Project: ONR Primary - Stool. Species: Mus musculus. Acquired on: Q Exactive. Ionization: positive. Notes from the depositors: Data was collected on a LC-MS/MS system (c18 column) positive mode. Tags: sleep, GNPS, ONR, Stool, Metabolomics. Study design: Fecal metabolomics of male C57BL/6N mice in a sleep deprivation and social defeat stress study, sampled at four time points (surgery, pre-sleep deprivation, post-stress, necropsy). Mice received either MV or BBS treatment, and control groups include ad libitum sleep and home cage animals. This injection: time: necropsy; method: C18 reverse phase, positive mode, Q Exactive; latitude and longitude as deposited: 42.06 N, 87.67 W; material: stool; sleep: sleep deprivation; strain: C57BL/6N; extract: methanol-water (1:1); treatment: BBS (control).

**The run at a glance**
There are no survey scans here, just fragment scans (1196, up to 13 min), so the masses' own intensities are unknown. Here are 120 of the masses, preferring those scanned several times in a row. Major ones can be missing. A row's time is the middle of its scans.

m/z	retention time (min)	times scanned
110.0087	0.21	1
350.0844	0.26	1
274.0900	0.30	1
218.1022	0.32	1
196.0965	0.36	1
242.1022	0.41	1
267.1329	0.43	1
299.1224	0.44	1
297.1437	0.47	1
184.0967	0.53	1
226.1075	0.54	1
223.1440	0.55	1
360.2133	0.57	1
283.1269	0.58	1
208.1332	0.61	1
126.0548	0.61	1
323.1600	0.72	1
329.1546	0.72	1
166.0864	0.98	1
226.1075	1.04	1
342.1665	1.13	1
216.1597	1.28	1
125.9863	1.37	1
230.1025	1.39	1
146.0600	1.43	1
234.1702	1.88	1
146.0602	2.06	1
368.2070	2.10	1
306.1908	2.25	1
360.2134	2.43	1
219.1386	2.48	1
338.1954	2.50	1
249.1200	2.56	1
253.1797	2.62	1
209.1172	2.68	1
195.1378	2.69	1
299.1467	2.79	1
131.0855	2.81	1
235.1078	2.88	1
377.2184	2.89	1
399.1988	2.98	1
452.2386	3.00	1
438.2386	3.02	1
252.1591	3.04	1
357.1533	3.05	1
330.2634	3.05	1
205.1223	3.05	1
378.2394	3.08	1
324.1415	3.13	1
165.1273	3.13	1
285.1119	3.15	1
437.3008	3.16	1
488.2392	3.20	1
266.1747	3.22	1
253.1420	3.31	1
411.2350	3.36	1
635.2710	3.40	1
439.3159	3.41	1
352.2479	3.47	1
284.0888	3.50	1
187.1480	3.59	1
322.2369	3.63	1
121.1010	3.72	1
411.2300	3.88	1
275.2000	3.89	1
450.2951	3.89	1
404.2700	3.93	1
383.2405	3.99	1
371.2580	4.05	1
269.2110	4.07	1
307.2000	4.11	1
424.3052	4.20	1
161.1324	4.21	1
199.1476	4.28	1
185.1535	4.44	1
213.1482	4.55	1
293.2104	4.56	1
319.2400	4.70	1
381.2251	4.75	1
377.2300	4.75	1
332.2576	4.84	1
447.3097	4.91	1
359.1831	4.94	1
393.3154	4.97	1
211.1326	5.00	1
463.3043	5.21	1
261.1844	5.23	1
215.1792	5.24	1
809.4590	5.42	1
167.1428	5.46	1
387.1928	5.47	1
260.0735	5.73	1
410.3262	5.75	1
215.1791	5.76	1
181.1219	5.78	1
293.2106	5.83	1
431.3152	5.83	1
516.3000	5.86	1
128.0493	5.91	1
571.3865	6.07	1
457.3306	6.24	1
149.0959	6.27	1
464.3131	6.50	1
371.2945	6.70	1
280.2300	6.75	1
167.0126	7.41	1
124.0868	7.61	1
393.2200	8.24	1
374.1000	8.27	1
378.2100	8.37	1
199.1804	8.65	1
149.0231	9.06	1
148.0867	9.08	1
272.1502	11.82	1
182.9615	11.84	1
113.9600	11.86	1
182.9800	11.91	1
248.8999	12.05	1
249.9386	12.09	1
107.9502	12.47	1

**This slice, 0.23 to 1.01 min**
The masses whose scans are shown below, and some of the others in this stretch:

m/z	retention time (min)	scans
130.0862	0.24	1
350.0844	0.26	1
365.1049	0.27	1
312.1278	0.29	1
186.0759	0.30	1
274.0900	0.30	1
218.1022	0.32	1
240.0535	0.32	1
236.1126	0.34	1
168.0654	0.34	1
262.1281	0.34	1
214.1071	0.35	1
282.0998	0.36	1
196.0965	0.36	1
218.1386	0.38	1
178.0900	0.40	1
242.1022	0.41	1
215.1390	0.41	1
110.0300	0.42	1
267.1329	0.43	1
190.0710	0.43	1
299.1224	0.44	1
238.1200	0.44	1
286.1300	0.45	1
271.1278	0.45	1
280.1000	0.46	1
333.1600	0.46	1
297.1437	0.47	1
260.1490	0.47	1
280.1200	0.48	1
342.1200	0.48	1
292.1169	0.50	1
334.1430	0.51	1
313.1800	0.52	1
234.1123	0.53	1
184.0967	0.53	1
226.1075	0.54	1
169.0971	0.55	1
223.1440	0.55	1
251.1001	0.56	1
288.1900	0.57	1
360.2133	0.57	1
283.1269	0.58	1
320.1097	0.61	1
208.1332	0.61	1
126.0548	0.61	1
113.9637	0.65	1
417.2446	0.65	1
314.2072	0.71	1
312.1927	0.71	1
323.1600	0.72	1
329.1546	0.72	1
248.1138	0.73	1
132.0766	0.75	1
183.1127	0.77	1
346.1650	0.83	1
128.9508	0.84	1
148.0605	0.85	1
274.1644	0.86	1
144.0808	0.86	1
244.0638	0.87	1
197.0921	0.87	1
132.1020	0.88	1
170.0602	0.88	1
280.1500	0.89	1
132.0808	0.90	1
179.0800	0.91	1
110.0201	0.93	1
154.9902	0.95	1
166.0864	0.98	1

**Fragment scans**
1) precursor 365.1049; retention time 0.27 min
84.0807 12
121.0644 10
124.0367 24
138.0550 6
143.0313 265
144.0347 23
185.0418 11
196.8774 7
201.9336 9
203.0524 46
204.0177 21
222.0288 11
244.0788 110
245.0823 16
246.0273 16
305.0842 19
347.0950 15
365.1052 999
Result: Likely formula C12H22O11 ([M+Na]+, ion C12H22NaO11+).
Candidates for C12H22O11 [M+Na]+, with the chance of each: Kojibiose, O=CC(OC1OC(CO)C(O)C(O)C1O)C(O)C(O)C(O)CO: 0.19; O=CC(OC(C=O)C(O)C(O)C(O)CO)C(O)C(O)C(O)CO: 0.07; not listed: 0.74

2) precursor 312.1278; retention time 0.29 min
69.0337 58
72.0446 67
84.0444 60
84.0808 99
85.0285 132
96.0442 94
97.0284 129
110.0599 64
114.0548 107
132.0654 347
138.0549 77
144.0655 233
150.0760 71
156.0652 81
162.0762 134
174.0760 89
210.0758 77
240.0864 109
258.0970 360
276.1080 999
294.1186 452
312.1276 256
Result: Likely formula C11H21NO9 ([M+H]+, ion C11H22NO9+).

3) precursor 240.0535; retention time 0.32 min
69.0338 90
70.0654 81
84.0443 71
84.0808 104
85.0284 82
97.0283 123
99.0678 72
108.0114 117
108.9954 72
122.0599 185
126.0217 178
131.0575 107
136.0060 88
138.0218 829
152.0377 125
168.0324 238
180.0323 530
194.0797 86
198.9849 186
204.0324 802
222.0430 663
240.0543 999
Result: Ion formula C7H14NO6S+; adduct and structure open.

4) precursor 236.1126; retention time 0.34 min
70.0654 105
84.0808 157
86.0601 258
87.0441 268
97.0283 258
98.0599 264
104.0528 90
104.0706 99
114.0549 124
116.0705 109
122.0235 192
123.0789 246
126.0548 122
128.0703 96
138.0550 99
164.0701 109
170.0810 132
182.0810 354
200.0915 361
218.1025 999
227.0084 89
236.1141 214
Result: Likely formula C9H17NO6 ([M+H]+, ion C9H18NO6+). Likely class: Carboxylic acids and derivatives.

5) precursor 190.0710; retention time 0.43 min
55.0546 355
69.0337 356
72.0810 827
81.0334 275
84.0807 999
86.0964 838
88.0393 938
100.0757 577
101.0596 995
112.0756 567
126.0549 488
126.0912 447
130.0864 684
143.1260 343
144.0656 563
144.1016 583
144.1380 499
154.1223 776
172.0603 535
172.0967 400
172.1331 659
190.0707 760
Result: Ion formula probably C7H12NO5+.

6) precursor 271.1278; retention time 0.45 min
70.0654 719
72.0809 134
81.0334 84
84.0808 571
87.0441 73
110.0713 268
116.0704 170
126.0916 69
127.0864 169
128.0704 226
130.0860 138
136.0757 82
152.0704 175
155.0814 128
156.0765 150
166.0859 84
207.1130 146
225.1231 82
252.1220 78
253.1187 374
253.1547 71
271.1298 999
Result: Best formula C12H18N2O5 as [M+H]+; not identified further.

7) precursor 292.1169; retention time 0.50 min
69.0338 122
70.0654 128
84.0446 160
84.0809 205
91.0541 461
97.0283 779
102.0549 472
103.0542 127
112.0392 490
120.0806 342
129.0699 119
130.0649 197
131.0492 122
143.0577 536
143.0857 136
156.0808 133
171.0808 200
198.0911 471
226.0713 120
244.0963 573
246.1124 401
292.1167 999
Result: Ion formula probably C15H18NO5+.

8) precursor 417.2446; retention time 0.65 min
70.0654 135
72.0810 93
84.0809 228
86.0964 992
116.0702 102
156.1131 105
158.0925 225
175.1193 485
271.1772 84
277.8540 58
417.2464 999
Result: Likely formula C17H32N6O6 ([M+H]+, ion C17H33N6O6+). Likely class: Polypeptides.

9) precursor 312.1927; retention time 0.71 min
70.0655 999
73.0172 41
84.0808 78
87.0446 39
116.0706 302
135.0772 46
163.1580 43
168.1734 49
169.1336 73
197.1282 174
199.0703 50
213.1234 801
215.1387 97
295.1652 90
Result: [M+H]+ of C15H25N3O4. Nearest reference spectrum Val-pro-pro, CC(C)C(N)C(=O)N1CCCC1C(=O)N1CCCC1C(=O)O; the fit is partial, so an isomer is as likely.

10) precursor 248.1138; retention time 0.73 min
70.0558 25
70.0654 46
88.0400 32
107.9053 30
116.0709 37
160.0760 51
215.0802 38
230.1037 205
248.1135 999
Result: Likely formula C11H13N5O2 ([M+H]+, ion C11H14N5O2+).
Candidates for C11H15N5O3 [M+H-H2O]+, with the chance of each: Galidesivir, N=c1[nH]cnc2c(C3NC(CO)C(O)C3O)c[nH]c12: 0.13; not listed: 0.87

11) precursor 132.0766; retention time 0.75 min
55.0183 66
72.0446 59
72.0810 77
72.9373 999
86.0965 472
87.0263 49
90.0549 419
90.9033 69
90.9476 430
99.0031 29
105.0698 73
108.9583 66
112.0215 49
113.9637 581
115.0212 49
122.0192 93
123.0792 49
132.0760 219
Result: Ion formula C4H10N3O2+; adduct and structure open. Much of the strong signal is not assigned to this ion.

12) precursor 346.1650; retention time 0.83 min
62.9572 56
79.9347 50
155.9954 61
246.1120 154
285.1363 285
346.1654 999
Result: [M+H]+ of C19H23NO5; best candidate, uncertain: COc1cccc(OC)c1OCCNCC1COc2ccccc2O1. This scan alone may not settle the call.
Candidates for C19H23NO5 [M+H]+, with the chance of each: COc1cccc(OC)c1OCCNCC1COc2ccccc2O1: 0.52; not listed: 0.48

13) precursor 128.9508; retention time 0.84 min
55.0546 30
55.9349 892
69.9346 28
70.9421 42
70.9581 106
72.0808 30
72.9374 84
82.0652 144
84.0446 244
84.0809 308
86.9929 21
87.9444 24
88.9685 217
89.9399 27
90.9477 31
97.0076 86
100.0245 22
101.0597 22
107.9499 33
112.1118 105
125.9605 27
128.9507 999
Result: Likely inorganic or metal-containing ion.

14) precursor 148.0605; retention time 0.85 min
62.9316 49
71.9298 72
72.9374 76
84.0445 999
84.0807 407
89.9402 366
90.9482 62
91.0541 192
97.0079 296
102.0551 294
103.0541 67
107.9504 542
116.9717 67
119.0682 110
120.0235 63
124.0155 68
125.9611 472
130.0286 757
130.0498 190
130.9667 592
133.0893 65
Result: Neutral losses: H2O to 130.0498, CH2O2 to 102.0551, CH2O2 + H2O to 84.0445. [M+H]+ of C5H9NO4, probably glutamic acid, NC(CCC(=O)O)C(=O)O. Much of the strong signal is not assigned to this ion.

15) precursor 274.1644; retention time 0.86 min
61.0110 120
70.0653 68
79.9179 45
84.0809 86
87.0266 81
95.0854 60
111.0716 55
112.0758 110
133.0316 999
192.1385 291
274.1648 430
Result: By mass alone: 112.0758 C6H10NO+, 95.0854 C7H11+, 84.0809 C5H10N+, 70.0653 C4H8N+. No confident formula. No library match.

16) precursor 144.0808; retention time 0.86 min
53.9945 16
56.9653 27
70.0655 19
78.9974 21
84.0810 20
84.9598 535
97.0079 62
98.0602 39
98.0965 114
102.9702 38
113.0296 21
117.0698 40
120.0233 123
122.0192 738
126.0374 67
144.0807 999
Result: By mass alone: 117.0698 C9H9+. No confident formula. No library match.

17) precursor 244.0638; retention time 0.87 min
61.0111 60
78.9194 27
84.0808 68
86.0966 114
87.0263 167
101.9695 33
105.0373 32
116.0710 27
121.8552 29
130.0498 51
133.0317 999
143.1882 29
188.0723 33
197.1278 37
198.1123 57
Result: Ion formula probably C10H14NO4S+. This scan alone may not settle the call.

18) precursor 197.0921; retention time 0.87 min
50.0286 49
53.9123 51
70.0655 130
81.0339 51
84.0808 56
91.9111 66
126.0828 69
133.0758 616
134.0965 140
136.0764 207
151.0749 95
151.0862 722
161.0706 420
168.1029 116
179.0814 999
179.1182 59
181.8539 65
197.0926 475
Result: Neutral losses: H2O to 179.0814, 2 H2O to 161.0706, CH2O2 to 151.0862, CH2O2 + H2O to 133.0758. Likely formula C9H12N2O3 ([M+H]+, ion C9H13N2O3+). This scan alone may not settle the call.

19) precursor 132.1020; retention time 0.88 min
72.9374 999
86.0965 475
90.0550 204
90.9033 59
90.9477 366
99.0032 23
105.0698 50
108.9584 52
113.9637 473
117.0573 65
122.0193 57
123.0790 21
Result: Neutral losses: C3H6 to 90.0550, CH2O2 to 86.0965. Likely formula C6H13NO2 ([M+H]+, ion C6H14NO2+). Much of the strong signal is not assigned to this ion.

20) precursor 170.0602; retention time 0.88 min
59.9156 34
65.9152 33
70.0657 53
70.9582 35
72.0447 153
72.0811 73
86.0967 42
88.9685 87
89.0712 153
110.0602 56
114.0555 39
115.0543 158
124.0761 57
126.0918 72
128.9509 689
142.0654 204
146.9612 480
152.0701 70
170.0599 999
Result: Neutral losses: CO to 142.0654. Ion formula C11H8NO+; adduct and structure open.

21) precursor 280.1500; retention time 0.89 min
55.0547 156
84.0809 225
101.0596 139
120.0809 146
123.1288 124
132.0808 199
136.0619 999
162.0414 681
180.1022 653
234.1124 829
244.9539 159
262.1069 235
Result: By mass alone: 136.0619 C5H6N5+, 101.0596 C5H9O2+, 84.0809 C5H10N+, 55.0547 C4H7+. No confident formula. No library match.

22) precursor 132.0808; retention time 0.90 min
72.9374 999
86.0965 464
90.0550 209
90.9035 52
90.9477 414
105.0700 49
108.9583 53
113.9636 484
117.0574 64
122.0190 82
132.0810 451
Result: Ion formula probably C9H10N+. Much of the strong signal is not assigned to this ion.

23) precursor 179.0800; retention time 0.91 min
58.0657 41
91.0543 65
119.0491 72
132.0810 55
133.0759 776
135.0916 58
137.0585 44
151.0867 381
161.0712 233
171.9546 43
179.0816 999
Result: By mass alone: 151.0867 C8H11N2O+, 135.0916 C8H11N2+, 133.0759 C8H9N2+, 132.0810 C9H10N+, 91.0543 C7H7+. No confident formula. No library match.

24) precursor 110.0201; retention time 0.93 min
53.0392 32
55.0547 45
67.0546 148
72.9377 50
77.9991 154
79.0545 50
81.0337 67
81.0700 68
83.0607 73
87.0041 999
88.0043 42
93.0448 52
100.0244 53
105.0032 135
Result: Likely inorganic or metal-containing ion. This scan alone may not settle the call.

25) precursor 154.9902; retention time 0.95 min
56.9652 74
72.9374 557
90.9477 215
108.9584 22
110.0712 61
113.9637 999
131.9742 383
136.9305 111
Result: Likely inorganic or metal-containing ion.

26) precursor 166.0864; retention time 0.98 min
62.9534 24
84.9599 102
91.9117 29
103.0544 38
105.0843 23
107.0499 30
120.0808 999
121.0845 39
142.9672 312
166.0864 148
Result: Neutral losses: CH2O2 to 120.0808. Likely formula C9H11NO2 ([M+H]+, ion C9H12NO2+). This scan alone may not settle the call.
Candidates for C9H11NO2 [M+H]+, with the chance of each: Atrolactamide, CC(O)(C(N)=O)c1ccccc1: 0.10; not listed: 0.90

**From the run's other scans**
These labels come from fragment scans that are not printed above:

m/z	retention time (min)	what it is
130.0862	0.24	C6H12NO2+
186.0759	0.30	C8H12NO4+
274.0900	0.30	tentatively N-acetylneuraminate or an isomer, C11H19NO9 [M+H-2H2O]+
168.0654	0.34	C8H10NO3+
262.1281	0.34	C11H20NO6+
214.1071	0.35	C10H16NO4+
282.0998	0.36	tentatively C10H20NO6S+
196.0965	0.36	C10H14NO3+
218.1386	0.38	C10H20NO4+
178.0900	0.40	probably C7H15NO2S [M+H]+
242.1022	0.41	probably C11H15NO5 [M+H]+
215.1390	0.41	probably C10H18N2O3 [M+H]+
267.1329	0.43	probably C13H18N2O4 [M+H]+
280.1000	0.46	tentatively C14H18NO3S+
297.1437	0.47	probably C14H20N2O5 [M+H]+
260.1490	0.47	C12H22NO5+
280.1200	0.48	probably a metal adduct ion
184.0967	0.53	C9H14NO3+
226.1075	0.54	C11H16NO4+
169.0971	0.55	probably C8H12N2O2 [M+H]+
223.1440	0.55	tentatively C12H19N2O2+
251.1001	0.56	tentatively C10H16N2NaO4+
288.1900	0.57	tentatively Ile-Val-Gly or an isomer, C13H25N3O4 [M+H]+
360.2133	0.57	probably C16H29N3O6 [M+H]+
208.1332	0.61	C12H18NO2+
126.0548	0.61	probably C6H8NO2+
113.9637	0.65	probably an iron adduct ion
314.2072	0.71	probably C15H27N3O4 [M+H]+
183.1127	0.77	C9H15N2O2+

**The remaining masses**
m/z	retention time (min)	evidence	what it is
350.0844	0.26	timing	probably [M+K]+ of the molecule that gives 312.1278 (C11H21NO9)
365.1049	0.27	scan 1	probably C12H22O11 [M+Na]+
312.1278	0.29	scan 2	probably C11H21NO9 [M+H]+
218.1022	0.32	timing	probably [M+H-H2O]+ of the molecule that gives 236.1126 (C9H17NO6)
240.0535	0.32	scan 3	C7H14NO6S+
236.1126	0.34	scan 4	probably C9H17NO6 [M+H]+
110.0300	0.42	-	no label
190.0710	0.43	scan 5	tentatively C7H12NO5+
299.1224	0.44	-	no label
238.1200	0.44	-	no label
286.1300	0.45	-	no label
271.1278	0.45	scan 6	probably C12H18N2O5 [M+H]+
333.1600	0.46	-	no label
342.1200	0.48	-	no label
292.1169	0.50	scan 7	tentatively C15H18NO5+
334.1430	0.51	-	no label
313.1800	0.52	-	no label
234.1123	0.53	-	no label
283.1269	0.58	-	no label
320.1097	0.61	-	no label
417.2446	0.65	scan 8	probably C17H32N6O6 [M+H]+
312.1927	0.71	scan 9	tentatively Val-pro-pro or an isomer, C15H25N3O4 [M+H]+
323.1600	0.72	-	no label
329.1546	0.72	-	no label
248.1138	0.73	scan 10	probably C11H13N5O2 [M+H]+
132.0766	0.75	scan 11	probably C4H10N3O2+ (the spectrum may be mixed)
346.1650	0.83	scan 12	tentatively COc1cccc(OC)c1OCCNCC1COc2ccccc2O1, C19H23NO5 [M+H]+
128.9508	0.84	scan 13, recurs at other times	probably an inorganic or metal-containing ion (perhaps background, or a peak's tail)
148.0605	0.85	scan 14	likely glutamic acid, C5H9NO4 [M+H]+ (the spectrum may be mixed)
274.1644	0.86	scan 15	no label
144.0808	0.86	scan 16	no label
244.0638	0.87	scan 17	tentatively C10H14NO4S+
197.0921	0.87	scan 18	probably C9H12N2O3 [M+H]+
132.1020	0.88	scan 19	probably C6H13NO2 [M+H]+ (the spectrum may be mixed)
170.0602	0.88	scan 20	probably C11H8NO+
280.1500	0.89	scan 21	no label
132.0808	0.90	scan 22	tentatively C9H10N+ (the spectrum may be mixed)
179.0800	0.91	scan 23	no label
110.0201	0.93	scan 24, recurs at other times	probably an inorganic or metal-containing ion (perhaps background, or a peak's tail)
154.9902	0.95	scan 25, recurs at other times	probably an inorganic or metal-containing ion (perhaps background, or a peak's tail)
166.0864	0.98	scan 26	probably C9H11NO2 [M+H]+

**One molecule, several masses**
- At 0.29 min, 2 masses probably come from one molecule, C11H21NO9: 312.1278 [M+H]+ and 350.0844 [M+K]+.
- At 0.34 min, 2 masses probably come from one molecule, C9H17NO6: 236.1126 [M+H]+ and 218.1022 [M+H-H2O]+.